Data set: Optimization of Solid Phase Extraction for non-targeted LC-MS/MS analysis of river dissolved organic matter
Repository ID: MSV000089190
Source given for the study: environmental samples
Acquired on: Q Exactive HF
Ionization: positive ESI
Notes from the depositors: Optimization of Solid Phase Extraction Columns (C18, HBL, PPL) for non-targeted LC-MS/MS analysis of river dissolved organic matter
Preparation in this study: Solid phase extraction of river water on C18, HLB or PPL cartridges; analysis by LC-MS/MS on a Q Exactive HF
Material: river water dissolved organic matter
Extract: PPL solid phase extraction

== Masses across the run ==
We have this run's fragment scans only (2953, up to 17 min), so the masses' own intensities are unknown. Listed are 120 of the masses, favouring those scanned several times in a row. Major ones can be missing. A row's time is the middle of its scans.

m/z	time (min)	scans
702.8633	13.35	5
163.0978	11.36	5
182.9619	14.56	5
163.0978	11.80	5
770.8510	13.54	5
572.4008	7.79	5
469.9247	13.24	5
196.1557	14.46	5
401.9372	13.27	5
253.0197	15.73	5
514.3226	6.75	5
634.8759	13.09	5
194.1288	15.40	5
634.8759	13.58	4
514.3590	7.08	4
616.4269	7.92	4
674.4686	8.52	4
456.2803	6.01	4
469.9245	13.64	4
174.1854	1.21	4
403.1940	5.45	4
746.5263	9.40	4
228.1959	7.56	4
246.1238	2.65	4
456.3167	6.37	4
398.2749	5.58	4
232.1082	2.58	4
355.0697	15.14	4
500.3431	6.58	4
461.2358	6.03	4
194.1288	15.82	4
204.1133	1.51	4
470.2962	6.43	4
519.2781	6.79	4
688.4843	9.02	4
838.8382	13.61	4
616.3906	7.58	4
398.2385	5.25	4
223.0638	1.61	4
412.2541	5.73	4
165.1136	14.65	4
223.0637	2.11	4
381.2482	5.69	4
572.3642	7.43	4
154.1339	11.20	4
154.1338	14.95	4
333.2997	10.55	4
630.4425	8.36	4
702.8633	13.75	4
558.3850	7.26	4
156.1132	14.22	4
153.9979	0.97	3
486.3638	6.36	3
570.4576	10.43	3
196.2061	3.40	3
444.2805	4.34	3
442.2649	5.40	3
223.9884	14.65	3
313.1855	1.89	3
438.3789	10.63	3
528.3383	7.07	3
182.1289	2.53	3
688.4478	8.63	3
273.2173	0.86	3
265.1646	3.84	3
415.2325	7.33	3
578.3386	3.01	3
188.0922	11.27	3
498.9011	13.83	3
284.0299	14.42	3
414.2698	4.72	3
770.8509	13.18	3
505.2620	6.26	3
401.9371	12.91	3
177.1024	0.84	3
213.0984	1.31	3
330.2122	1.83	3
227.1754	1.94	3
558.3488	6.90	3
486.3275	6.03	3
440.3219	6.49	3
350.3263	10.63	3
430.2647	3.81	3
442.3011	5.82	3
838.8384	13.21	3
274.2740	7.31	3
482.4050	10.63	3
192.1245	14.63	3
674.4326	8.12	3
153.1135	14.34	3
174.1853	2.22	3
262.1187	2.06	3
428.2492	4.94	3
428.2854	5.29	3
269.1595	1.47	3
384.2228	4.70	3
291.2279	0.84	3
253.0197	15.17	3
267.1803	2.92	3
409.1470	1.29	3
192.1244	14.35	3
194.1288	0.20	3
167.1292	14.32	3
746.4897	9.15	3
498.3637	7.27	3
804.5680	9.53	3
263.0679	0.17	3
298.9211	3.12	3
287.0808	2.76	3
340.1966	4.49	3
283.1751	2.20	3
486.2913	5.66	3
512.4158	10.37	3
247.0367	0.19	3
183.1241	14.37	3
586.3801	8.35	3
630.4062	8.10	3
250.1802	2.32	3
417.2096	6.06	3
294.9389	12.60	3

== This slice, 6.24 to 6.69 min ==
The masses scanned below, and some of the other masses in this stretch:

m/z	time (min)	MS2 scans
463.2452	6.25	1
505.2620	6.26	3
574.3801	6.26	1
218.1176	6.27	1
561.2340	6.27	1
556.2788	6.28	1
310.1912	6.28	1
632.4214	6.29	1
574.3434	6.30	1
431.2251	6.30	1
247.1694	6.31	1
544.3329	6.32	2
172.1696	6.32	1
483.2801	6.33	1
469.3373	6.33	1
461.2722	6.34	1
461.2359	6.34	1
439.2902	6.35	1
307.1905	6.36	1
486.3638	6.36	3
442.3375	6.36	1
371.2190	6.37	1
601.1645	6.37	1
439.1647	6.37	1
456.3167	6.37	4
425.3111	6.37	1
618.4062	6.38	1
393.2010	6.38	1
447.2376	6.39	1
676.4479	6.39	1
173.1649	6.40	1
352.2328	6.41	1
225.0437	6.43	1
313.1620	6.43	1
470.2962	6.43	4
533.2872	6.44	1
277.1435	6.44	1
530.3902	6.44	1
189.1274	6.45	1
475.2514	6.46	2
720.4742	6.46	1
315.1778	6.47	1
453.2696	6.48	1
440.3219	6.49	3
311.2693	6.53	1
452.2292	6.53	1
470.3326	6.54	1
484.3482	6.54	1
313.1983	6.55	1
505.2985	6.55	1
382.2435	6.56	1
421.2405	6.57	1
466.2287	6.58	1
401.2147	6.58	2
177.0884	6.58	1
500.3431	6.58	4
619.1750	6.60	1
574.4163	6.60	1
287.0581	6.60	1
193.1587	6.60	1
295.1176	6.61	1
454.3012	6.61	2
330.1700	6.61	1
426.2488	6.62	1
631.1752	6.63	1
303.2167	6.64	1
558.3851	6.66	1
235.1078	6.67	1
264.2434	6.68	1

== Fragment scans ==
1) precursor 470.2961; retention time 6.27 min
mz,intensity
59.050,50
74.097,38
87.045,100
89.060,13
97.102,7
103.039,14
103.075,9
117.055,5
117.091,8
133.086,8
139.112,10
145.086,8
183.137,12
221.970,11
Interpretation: Ion formula probably C21H44NO10+. Confidence 0.51.
Peaks:
  59.050 C3H7O+
  74.097 C4H12N+
  87.045 C4H7O2+
  89.060 C4H9O2+
  97.102 C7H13+
  103.039 C4H7O3+
  103.075 C5H11O2+
  117.055 C5H9O3+
  117.091 C6H13O2+
  133.086 C6H13O3+
  139.112 C9H15O+
  145.086 C7H13O3+

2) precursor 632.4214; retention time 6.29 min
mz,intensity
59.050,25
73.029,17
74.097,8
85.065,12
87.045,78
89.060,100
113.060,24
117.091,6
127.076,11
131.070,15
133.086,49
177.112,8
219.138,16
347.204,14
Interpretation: Ion C29H62NO13+, likely [M+NH4]+ of C29H58O13; structure open. Confidence 0.88.
Peaks:
  59.050 C3H7O+
  73.029 C3H5O2+
  85.065 C5H9O+
  87.045 C4H7O2+
  89.060 C4H9O2+
  113.060 C6H9O2+
  117.091 C6H13O2+
  127.076 C7H11O2+
  131.070 C6H11O3+
  133.086 C6H13O3+
  177.112 C8H17O4+
  219.138 C14H19O2+
Ranked candidates for C29H58O13 [M+NH4]+:
  C=CCOCCOCCOCCOCCOCCOCCOCCOCCOCCOCCOCCOCCOCC, p=0.23
  other, p=0.77

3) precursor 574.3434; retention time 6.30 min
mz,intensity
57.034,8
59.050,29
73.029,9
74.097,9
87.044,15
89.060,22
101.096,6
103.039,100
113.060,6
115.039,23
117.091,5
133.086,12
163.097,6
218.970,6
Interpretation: Ion C25H52NO13+, likely [M+NH4]+ of C25H48O13; structure open. Confidence 0.98.
Peaks:
  57.034 C3H5O+
  59.050 C3H7O+
  73.029 C3H5O2+
  87.044 C4H7O2+
  89.060 C4H9O2+
  101.096 C6H13O+
  103.039 C4H7O3+
  113.060 C6H9O2+
  115.039 C5H7O3+
  117.091 C6H13O2+
  133.086 C6H13O3+
  163.097 C7H15O4+

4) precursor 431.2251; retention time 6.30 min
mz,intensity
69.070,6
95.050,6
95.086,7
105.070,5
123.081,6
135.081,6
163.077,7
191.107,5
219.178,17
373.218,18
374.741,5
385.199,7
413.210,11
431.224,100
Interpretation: By mass alone: 135.081 C9H11O+, 105.070 C8H9+, 95.050 C6H7O+, 69.070 C5H9+.

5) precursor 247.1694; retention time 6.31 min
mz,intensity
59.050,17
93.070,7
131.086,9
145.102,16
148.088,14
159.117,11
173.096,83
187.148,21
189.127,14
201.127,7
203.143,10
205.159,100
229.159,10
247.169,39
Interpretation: Composition C16H23O2+; not identified further. Confidence 1.00.
Peaks:
  59.050 C3H7O+
  93.070 C7H9+
  131.086 C10H11+
  145.102 C11H13+
  148.088 C10H12O+•
  159.117 C12H15+ loss of C4H8O2
  173.096 C12H13O+ loss of C4H10O
  187.148 C14H19+ loss of C2H4O2
  189.127 C13H17O+ loss of C3H6O
  201.127 C14H17O+ loss of C2H6O
  203.143 C14H19O+ loss of C2H4O
  205.159 C14H21O+ loss of C2H2O
  229.159 C16H21O+ loss of H2O
  247.169 C16H23O2+ precursor

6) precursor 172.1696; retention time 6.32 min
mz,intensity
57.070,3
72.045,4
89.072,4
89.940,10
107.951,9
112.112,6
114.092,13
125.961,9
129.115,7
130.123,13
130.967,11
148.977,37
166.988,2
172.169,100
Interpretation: Ion formula probably C10H22NO+.

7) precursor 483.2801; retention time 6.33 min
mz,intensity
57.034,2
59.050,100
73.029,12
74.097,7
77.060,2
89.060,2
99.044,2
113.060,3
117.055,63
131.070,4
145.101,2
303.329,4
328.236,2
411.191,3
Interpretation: Composition C22H43O11+; not identified further. Another ion of the same compound would help confirm this. Confidence 0.94.
Peaks:
  59.050 C3H7O+
  73.029 C3H5O2+
  117.055 C5H9O3+
  131.070 C6H11O3+

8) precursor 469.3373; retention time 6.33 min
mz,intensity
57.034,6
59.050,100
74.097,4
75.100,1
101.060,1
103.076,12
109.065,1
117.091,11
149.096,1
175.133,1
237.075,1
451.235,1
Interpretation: Composition C23H49O9+; not identified further. Another ion of the same compound would help confirm this. Confidence 0.94.
Peaks:
  57.034 C3H5O+
  59.050 C3H7O+
  103.076 C5H11O2+
  117.091 C6H13O2+

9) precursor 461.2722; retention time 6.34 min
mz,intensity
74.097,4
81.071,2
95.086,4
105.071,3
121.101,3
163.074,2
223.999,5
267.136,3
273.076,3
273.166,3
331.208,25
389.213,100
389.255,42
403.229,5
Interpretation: Composition C21H42NaO9+; not identified further. Another ion of the same compound would help confirm this.

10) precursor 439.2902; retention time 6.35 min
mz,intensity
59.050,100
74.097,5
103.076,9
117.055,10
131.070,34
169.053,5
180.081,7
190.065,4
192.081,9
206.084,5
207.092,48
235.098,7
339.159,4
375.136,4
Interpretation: Composition C21H43O9+; not identified further. Another ion of the same compound would help confirm this. Confidence 0.94.
Peaks:
  59.050 C3H7O+
  103.076 C5H11O2+
  117.055 C5H9O3+
  131.070 C6H11O3+
  235.098 C13H15O4+

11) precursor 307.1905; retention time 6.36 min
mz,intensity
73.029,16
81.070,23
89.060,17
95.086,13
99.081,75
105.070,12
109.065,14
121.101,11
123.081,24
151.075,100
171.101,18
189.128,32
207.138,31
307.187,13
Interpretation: Composition C18H27O4+; not identified further. Confidence 1.00.
Peaks:
  73.029 C3H5O2+
  81.070 C6H9+
  95.086 C7H11+
  99.081 C6H11O+
  105.070 C8H9+
  109.065 C7H9O+
  121.101 C9H13+
  123.081 C8H11O+
  151.075 C9H11O2+
  171.101 C9H15O3+
  189.128 C13H17O+
  207.138 C13H19O2+
  307.187 C18H27O4+ precursor

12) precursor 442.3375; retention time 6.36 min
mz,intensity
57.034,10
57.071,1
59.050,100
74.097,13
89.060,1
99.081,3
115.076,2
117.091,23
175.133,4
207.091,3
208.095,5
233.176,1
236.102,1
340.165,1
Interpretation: Likely PPG (7), CC(O)COC(C)COC(C)COC(C)COC(C)COC(C)COC(C)CO (C21H44O8, [M+NH4]+). Confidence 0.83. Likely class: Organooxygen compounds.
Peaks:
  57.034 C3H5O+
  59.050 C3H7O+
  117.091 C6H13O2+
  175.133 C9H19O3+
Ranked candidates for C21H44O8 [M+NH4]+:
  PPG (7), CC(O)COC(C)COC(C)COC(C)COC(C)COC(C)COC(C)CO, p=0.83
  CC(O)COCC(C)OCC(C)OCC(C)OCC(C)OCC(C)OCC(C)O, p=0.03
  other, p=0.14

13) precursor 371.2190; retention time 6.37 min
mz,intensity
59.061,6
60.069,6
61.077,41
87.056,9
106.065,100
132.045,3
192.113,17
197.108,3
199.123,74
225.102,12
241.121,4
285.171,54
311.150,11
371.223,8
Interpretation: Tentatively CN(C)NC(=O)Nc1ccc(Cc2ccc(NC(=O)NN(C)C)cc2)cc1 (C19H26N6O2, [M+H]+). Confidence 0.54. Likely class: Benzene and substituted derivatives.
Peaks:
  59.061 C2H7N2+
  61.077 C2H9N2+
  87.056 C3H7N2O+
  106.065 C7H8N+
  192.113 C10H14N3O+
  199.123 C13H15N2+
  225.102 C14H13N2O+
  285.171 C16H21N4O+ loss of C3H6N2O
  311.150 C17H19N4O2+ loss of C2H8N2
  371.223 C19H27N6O2+ precursor
Ranked candidates for C19H26N6O2 [M+H]+:
  CN(C)NC(=O)Nc1ccc(Cc2ccc(NC(=O)NN(C)C)cc2)cc1, p=0.54
  CN(C)NC(=O)Nc1ccccc1Cc1ccccc1NC(=O)NN(C)C, p=0.05
  other, p=0.41

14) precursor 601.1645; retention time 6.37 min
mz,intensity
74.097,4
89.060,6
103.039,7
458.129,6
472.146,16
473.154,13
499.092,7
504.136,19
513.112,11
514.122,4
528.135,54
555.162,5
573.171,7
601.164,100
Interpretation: Mass differences fit CO to 573.171. By mass alone: 103.039 C4H7O3+, 89.060 C4H9O2+, 74.097 C4H12N+.

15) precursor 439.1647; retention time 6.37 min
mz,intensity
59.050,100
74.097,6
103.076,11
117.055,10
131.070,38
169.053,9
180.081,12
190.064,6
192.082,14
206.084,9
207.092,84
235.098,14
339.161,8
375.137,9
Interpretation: Ion C22H24ClN6O2+, likely [M+H]+ of C22H23ClN6O2; structure open. Confidence 0.73.
Peaks:
  59.050 C3H7O+
  74.097 C4H12N+
  103.076 C5H11O2+
  169.053 C8H10ClN2+
  180.081 C13H10N+
  192.082 C14H10N+
  207.092 C14H11N2+
  235.098 C14H11N4+
  339.161 C22H19N4+
Ranked candidates for C22H23ClN6O2 [M+H]+:
  CCCC(O)c1nc(Cl)c(CO)n1Cc1ccc(-c2ccccc2-c2nn[nH]n2)cc1, p=0.07
  CCC(O)Cc1nc(Cl)c(CO)n1Cc1ccc(-c2ccccc2-c2nn[nH]n2)cc1, p=0.03
  other, p=0.90

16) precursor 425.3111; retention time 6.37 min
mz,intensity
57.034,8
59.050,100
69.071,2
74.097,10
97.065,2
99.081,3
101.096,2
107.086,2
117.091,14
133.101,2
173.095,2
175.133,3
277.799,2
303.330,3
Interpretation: Elutes with scan 12, and the two masses fit one molecule, C21H44O8, as [M+NH4]+ there and [M+H]+ here. C21H44O8, seen as [M+H]+; assigned to PPG (7), CC(O)COC(C)COC(C)COC(C)COC(C)COC(C)COC(C)CO. Confidence 0.95. Likely class: Organooxygen compounds.
Peaks:
  57.034 C3H5O+
  59.050 C3H7O+
  117.091 C6H13O2+
Ranked candidates for C21H44O8 [M+H]+:
  PPG (7), CC(O)COC(C)COC(C)COC(C)COC(C)COC(C)COC(C)CO, p=0.95
  other, p=0.05

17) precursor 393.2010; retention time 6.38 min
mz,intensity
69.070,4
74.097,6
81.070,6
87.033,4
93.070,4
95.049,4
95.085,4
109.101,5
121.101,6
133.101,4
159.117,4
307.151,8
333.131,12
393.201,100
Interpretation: Elutes with scan 13, and the two masses fit one molecule, C19H26N6O2, as [M+H]+ there and [M+Na]+ here. The ion is then C19H26N6NaO2+.
Peaks:
  69.070 C5H9+
  74.097 C4H12N+
  81.070 C6H9+
  93.070 C7H9+
  95.049 C6H7O+
  95.085 C7H11+
  109.101 C8H13+
  121.101 C9H13+
  133.101 C10H13+
  159.117 C12H15+
  393.201 C19H26N6NaO2+ precursor

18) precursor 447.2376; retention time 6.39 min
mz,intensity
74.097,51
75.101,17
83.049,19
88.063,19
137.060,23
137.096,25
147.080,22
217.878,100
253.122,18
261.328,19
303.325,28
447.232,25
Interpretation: By mass alone: 137.096 C9H13O+, 83.049 C5H7O+.

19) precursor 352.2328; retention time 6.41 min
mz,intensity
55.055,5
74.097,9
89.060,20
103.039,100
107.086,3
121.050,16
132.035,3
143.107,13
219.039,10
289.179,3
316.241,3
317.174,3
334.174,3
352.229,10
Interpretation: Ion C16H34NO7+, likely [M+NH4]+ of C16H30O7; structure open. Confidence 0.88.
Peaks:
  55.055 C4H7+
  89.060 C4H9O2+
  103.039 C4H7O3+
  121.050 C4H9O4+
  143.107 C8H15O2+
Ranked candidates:
  CC(C)(C)OC(=O)COCCOCCOCC(=O)OC(C)(C)C as [M+NH4]+, p=0.47
  CC(C)(C)OCC(=O)OCCOCCOC(=O)COC(C)(C)C as [M+NH4]+, p=0.04
  CC(C)(C)OC(=O)COCCOCCOCCOCCOCCN as [M+H]+, p=0.03
  other, p=0.46

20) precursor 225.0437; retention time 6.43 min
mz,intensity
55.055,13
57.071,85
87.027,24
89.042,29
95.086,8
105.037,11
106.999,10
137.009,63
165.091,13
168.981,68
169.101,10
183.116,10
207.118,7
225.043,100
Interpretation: Ion formula probably C8H17OS3+. Confidence 0.68.
Peaks:
  55.055 C4H7+
  57.071 C4H9+
  87.027 C4H7S+
  89.042 C4H9S+
  95.086 C7H11+
  105.037 C4H9OS+
  106.999 C3H7S2+
  137.009 C4H9OS2+ loss of C4H8S
  168.981 C4H9OS3+ loss of C4H8
  225.043 C8H17OS3+ precursor
Ranked candidates for C8H16OS3 [M+H]+:
  CC1(C)CS(=O)CC(C)(C)SS1 (in silico), p=0.08
  Foetisulfide A, CCC(C)SSCC=C[S+](C)[O-], p=0.05
  CC1(C)CS(=O)C(C)(C)CSS1 (in silico), p=0.04
  CC1(C)CSSCC(C)(C)S1=O (in silico), p=0.03
  other, p=0.80

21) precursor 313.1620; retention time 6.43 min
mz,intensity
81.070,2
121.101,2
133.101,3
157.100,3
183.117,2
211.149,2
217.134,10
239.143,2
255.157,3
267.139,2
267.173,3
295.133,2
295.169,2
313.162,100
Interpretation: By mass alone: 133.101 C10H13+, 121.101 C9H13+, 81.070 C6H9+.

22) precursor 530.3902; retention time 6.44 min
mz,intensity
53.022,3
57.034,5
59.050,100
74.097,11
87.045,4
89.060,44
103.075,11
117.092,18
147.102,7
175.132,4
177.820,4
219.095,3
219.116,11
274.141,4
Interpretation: Ion C25H56NO10+, likely [M+NH4]+ of C25H52O10; structure open. Confidence 0.76.
Peaks:
  57.034 C3H5O+
  59.050 C3H7O+
  87.045 C4H7O2+
  89.060 C4H9O2+
  103.075 C5H11O2+
  117.092 C6H13O2+
  147.102 C7H15O3+
  175.132 C9H19O3+
Ranked candidates for C25H52O10 [M+NH4]+:
  CC(CO)OCC(C)OCC(C)OCC(C)OCC(C)OCC(C)OCC(C)OCCOCCO (in silico), p=0.10
  COCC(O)COC(C)COC(C)COC(C)COC(C)COC(C)COC(C)COC(C)CO, p=0.03
  other, p=0.87

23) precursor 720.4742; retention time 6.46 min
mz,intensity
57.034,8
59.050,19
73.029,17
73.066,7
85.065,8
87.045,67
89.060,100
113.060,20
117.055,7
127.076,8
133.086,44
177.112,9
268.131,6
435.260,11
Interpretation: Ion formula probably C33H70NO15+. Confidence 0.58.
Peaks:
  57.034 C3H5O+
  59.050 C3H7O+
  73.029 C3H5O2+
  73.066 C4H9O+
  85.065 C5H9O+
  87.045 C4H7O2+
  89.060 C4H9O2+
  113.060 C6H9O2+
  117.055 C5H9O3+
  127.076 C7H11O2+
  133.086 C6H13O3+
  177.112 C8H17O4+

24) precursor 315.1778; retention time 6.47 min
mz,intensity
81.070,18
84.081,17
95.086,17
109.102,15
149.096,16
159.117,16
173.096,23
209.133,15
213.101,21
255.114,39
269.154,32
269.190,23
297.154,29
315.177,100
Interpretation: Probably not a sample metabolite as such: calcium adduct ion, CaC14H31N2OS+. Confidence 0.50.

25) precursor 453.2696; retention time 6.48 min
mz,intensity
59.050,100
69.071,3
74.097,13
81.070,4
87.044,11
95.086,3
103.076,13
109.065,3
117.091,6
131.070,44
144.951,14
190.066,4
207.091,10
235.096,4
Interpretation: Ion formula probably C21H41O10+. Confidence 0.55.
Peaks:
  59.050 C3H7O+
  87.044 C4H7O2+
  103.076 C5H11O2+
  117.091 C6H13O2+
  131.070 C6H11O3+

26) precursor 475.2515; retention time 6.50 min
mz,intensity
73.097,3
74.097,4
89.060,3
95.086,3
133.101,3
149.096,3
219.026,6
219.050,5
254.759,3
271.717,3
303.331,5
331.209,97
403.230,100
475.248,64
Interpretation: Not annotated.

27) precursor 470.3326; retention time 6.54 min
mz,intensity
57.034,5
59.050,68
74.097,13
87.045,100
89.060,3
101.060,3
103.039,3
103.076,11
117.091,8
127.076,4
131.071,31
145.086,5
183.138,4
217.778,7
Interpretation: Ion C22H48NO9+, likely [M+NH4]+ of C22H44O9; structure open. Confidence 0.83.
Peaks:
  57.034 C3H5O+
  59.050 C3H7O+
  87.045 C4H7O2+
  103.076 C5H11O2+
  117.091 C6H13O2+
  127.076 C7H11O2+
  131.071 C6H11O3+
  145.086 C7H13O3+

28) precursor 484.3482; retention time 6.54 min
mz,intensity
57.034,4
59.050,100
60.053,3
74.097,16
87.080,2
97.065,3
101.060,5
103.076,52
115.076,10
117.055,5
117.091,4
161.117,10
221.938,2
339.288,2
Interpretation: Ion formula probably C23H50NO9+. Confidence 0.57.
Peaks:
  57.034 C3H5O+
  59.050 C3H7O+
  101.060 C5H9O2+
  103.076 C5H11O2+
  115.076 C6H11O2+
  117.055 C5H9O3+
  161.117 C8H17O3+

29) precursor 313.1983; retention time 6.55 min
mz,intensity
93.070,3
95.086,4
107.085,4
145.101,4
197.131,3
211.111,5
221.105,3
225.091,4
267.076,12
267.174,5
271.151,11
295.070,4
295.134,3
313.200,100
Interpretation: Composition C15H30NaO5+; not identified further. Another ion of the same compound would help confirm this.

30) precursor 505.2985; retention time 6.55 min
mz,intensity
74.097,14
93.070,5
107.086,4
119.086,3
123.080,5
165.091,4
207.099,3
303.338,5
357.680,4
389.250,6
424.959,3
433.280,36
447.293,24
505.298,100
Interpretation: Ion C23H46NaO10+, likely [M+Na]+ of C23H46O10; structure open. Confidence 0.76.
Peaks:
  93.070 C7H9+
  107.086 C8H11+
  119.086 C9H11+
  123.080 C8H11O+
  165.091 C10H13O2+
  433.280 C22H41O8+
  447.293 C21H44NaO8+ loss of C2H2O2
  505.298 C23H46NaO10+ precursor
Ranked candidates for C23H46O10 [M+Na]+:
  CCCCCCCOCCOCCOCCOCCOCCOCCOCCOCC(=O)O, p=0.34
  CCCCCCOCCOCCOCCOCCOCCOCCOCCOCCC(=O)O, p=0.32
  other, p=0.34

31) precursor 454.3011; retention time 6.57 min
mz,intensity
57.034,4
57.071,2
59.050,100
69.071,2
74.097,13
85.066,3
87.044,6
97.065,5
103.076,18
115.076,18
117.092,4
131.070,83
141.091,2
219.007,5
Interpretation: Ion formula probably C21H44NO9+. Confidence 0.64.
Peaks:
  57.034 C3H5O+
  59.050 C3H7O+
  87.044 C4H7O2+
  97.065 C6H9O+
  103.076 C5H11O2+
  115.076 C6H11O2+
  117.092 C6H13O2+
  131.070 C6H11O3+

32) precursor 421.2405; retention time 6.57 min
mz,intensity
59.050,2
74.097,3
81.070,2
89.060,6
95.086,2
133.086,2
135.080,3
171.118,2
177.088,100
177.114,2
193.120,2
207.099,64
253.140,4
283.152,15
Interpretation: Likely COCOCN(COC)c1nc(N(COC)COC)nc(N(COC)COC)n1 (C16H32N6O7, [M+H]+). Confidence 0.74. Likely class: Organonitrogen compounds.
Peaks:
  89.060 C4H9O2+
  177.088 C7H9N6+
  207.099 C8H11N6O+
  253.140 C9H21N2O6+
Ranked candidates for C16H32N6O7 [M+H]+:
  COCOCN(COC)c1nc(N(COC)COC)nc(N(COC)COC)n1, p=0.74
  other, p=0.26

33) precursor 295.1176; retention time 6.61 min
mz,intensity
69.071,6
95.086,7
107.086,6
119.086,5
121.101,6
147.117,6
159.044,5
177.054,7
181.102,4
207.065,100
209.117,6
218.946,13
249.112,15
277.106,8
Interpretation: Ion C15H19O6+, likely [M+H]+ of C15H18O6; structure open. Confidence 0.92.
Peaks:
  69.071 C5H9+
  95.086 C7H11+
  107.086 C8H11+
  119.086 C9H11+
  121.101 C9H13+
  147.117 C11H15+
  159.044 C10H7O2+
  177.054 C10H9O3+
  181.102 C14H13+
  207.065 C11H11O4+ loss of C4H8O2
  209.117 C12H17O3+ loss of C3H2O3
  249.112 C14H17O4+ loss of CH2O2
  277.106 C15H17O5+ loss of H2O
Ranked candidates for C15H18O6 [M+H]+:
  COc1c(C)c2c(c(O)c1CCC(C)C(=O)O)C(=O)OC2, p=0.34
  COc1c(CCC(C)C(=O)O)c(O)c(C)c2c1C(=O)OC2, p=0.11
  other, p=0.55

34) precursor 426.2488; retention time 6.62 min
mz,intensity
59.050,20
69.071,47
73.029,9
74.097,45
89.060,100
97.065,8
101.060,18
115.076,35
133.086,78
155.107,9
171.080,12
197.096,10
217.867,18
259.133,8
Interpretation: Ion formula probably C22H36NO7+. Confidence 0.81.
Peaks:
  59.050 C3H7O+
  69.071 C5H9+
  73.029 C3H5O2+
  89.060 C4H9O2+
  97.065 C6H9O+
  101.060 C5H9O2+
  115.076 C6H11O2+
  133.086 C6H13O3+
  155.107 C9H15O2+
  171.080 C12H11O+
  197.096 C14H13O+

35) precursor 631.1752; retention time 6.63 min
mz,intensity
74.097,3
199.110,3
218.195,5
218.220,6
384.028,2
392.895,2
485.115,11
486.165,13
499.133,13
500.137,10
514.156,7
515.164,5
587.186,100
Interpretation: Mass differences fit CO2 to 587.186, C5H8O4 to 499.133. Tentative formulas, best first: C27H32N2NaO14+, score 0.40.

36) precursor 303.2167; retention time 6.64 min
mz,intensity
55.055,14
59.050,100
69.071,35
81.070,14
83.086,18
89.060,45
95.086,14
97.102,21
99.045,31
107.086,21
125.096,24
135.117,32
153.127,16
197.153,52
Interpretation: Ion formula probably C16H31O5+. Confidence 0.84.
Peaks:
  55.055 C4H7+
  59.050 C3H7O+
  69.071 C5H9+
  81.070 C6H9+
  83.086 C6H11+
  89.060 C4H9O2+
  95.086 C7H11+
  97.102 C7H13+
  99.045 C5H7O2+
  107.086 C8H11+
  125.096 C8H13O+
  135.117 C10H15+
  153.127 C10H17O+
  197.153 C12H21O2+
Ranked candidates for C16H30O5 [M+H]+:
  C=CCCCCCCCC(=O)OCCOCCOCCO (in silico), p=0.10
  other, p=0.90

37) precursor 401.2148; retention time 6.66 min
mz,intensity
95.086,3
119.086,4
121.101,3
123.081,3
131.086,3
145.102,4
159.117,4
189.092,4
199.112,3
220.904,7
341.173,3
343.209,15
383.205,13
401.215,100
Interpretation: Ion formula probably C18H34NaO8+. Another ion of the same compound would help confirm this. Confidence 0.73.
Peaks:
  95.086 C7H11+
  119.086 C9H11+
  121.101 C9H13+
  123.081 C8H11O+
  131.086 C10H11+
  145.102 C11H13+
  159.117 C12H15+
  199.112 C14H15O+
  343.209 C16H32NaO6+ loss of C2H2O2
  383.205 C18H32NaO7+ loss of H2O
  401.215 C18H34NaO8+ precursor

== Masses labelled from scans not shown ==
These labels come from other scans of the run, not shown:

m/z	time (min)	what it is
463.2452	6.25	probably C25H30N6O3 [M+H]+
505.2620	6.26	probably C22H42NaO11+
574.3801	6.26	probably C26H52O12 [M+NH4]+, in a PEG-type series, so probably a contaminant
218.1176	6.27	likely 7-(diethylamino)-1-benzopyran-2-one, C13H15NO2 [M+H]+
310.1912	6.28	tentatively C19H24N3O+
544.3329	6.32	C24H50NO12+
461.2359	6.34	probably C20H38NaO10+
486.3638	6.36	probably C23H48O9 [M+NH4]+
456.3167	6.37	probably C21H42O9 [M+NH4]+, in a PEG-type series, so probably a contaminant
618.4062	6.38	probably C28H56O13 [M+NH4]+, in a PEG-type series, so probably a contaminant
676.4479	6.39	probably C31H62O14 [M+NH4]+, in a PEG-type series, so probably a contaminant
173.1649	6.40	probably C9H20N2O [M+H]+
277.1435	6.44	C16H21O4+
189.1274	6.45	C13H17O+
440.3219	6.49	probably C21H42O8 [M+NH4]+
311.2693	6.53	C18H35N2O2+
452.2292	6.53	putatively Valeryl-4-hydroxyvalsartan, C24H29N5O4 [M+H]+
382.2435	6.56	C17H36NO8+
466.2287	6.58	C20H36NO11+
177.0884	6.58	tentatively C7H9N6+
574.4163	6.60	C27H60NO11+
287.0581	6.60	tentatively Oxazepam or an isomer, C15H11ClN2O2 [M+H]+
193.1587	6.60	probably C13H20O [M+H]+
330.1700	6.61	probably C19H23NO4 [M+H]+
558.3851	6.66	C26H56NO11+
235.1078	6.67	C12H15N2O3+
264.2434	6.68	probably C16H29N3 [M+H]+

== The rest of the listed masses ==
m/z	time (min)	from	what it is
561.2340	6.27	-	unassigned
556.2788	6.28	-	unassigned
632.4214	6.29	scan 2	probably C29H58O13 [M+NH4]+, in a PEG-type series, so probably a contaminant
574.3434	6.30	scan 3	probably C25H48O13 [M+NH4]+
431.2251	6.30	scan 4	unassigned
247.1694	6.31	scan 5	C16H23O2+
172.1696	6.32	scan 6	tentatively C10H22NO+
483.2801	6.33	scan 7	probably C22H43O11+
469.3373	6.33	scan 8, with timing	probably [M+H]+ of the molecule that gives 486.3638 (C23H48O9)
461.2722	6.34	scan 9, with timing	probably [M+Na]+ of the molecule that gives 456.3167 (C21H42O9), in a PEG-type series, so probably a contaminant
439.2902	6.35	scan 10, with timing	probably [M+H]+ of the molecule that gives 456.3167 (C21H42O9), in a PEG-type series, so probably a contaminant
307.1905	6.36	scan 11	C18H27O4+
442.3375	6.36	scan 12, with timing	probably [M+NH4]+ of the molecule that gives 425.3111 (PPG (7)), usually a lab contaminant
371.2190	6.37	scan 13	tentatively CN(C)NC(=O)Nc1ccc(Cc2ccc(NC(=O)NN(C)C)cc2)cc1, C19H26N6O2 [M+H]+
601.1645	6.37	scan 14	unassigned
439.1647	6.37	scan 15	probably C22H23ClN6O2 [M+H]+
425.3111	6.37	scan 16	PPG (7), C21H44O8 [M+H]+, usually a lab contaminant
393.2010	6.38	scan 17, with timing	probably [M+Na]+ of the molecule that gives 371.2190 (C19H26N6O2)
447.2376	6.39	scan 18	unassigned
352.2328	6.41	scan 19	probably C16H30O7 [M+NH4]+
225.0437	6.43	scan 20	tentatively C8H17OS3+
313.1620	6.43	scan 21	unassigned
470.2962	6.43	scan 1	tentatively C21H44NO10+
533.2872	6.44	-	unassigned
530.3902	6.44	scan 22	probably C25H52O10 [M+NH4]+
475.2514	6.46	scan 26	unassigned
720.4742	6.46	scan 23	tentatively C33H70NO15+, in a PEG-type series, so probably a contaminant
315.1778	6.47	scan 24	probably a calcium adduct ion
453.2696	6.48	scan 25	tentatively C21H41O10+
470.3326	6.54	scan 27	probably C22H44O9 [M+NH4]+
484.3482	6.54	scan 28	tentatively C23H50NO9+
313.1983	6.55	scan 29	probably C15H30NaO5+
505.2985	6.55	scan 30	probably C23H46O10 [M+Na]+
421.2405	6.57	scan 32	likely COCOCN(COC)c1nc(N(COC)COC)nc(N(COC)COC)n1, C16H32N6O7 [M+H]+, usually a lab contaminant
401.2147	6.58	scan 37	tentatively C18H34NaO8+
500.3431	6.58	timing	probably [M+NH4]+ of the molecule that gives 505.2985 (C23H46O10)
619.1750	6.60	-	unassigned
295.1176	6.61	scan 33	probably C15H18O6 [M+H]+
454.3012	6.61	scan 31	tentatively C21H44NO9+
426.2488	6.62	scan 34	tentatively C22H36NO7+
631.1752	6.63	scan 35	unassigned
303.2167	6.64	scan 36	tentatively C16H31O5+

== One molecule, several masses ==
- At 6.36 min, 2 masses probably come from one molecule, C23H48O9: 486.3638 [M+NH4]+ and 469.3373 [M+H]+.
- At 6.37 min, 2 masses probably come from one molecule, tentatively CN(C)NC(=O)Nc1ccc(Cc2ccc(NC(=O)NN(C)C)cc2)cc1 (C19H26N6O2): 371.2190 [M+H]+ and 393.2010 [M+Na]+.
- At 6.37 min, 3 masses probably come from one molecule, C21H42O9, in a PEG-type series, so probably a contaminant: 456.3167 [M+NH4]+, 439.2902 [M+H]+ and 461.2722 [M+Na]+.
- At 6.37 min, 2 masses probably come from one molecule, PPG (7) (C21H44O8), usually a lab contaminant: 425.3111 [M+H]+ and 442.3375 [M+NH4]+.
- At 6.55 min, 2 masses probably come from one molecule, C23H46O10: 505.2985 [M+Na]+ and 500.3431 [M+NH4]+.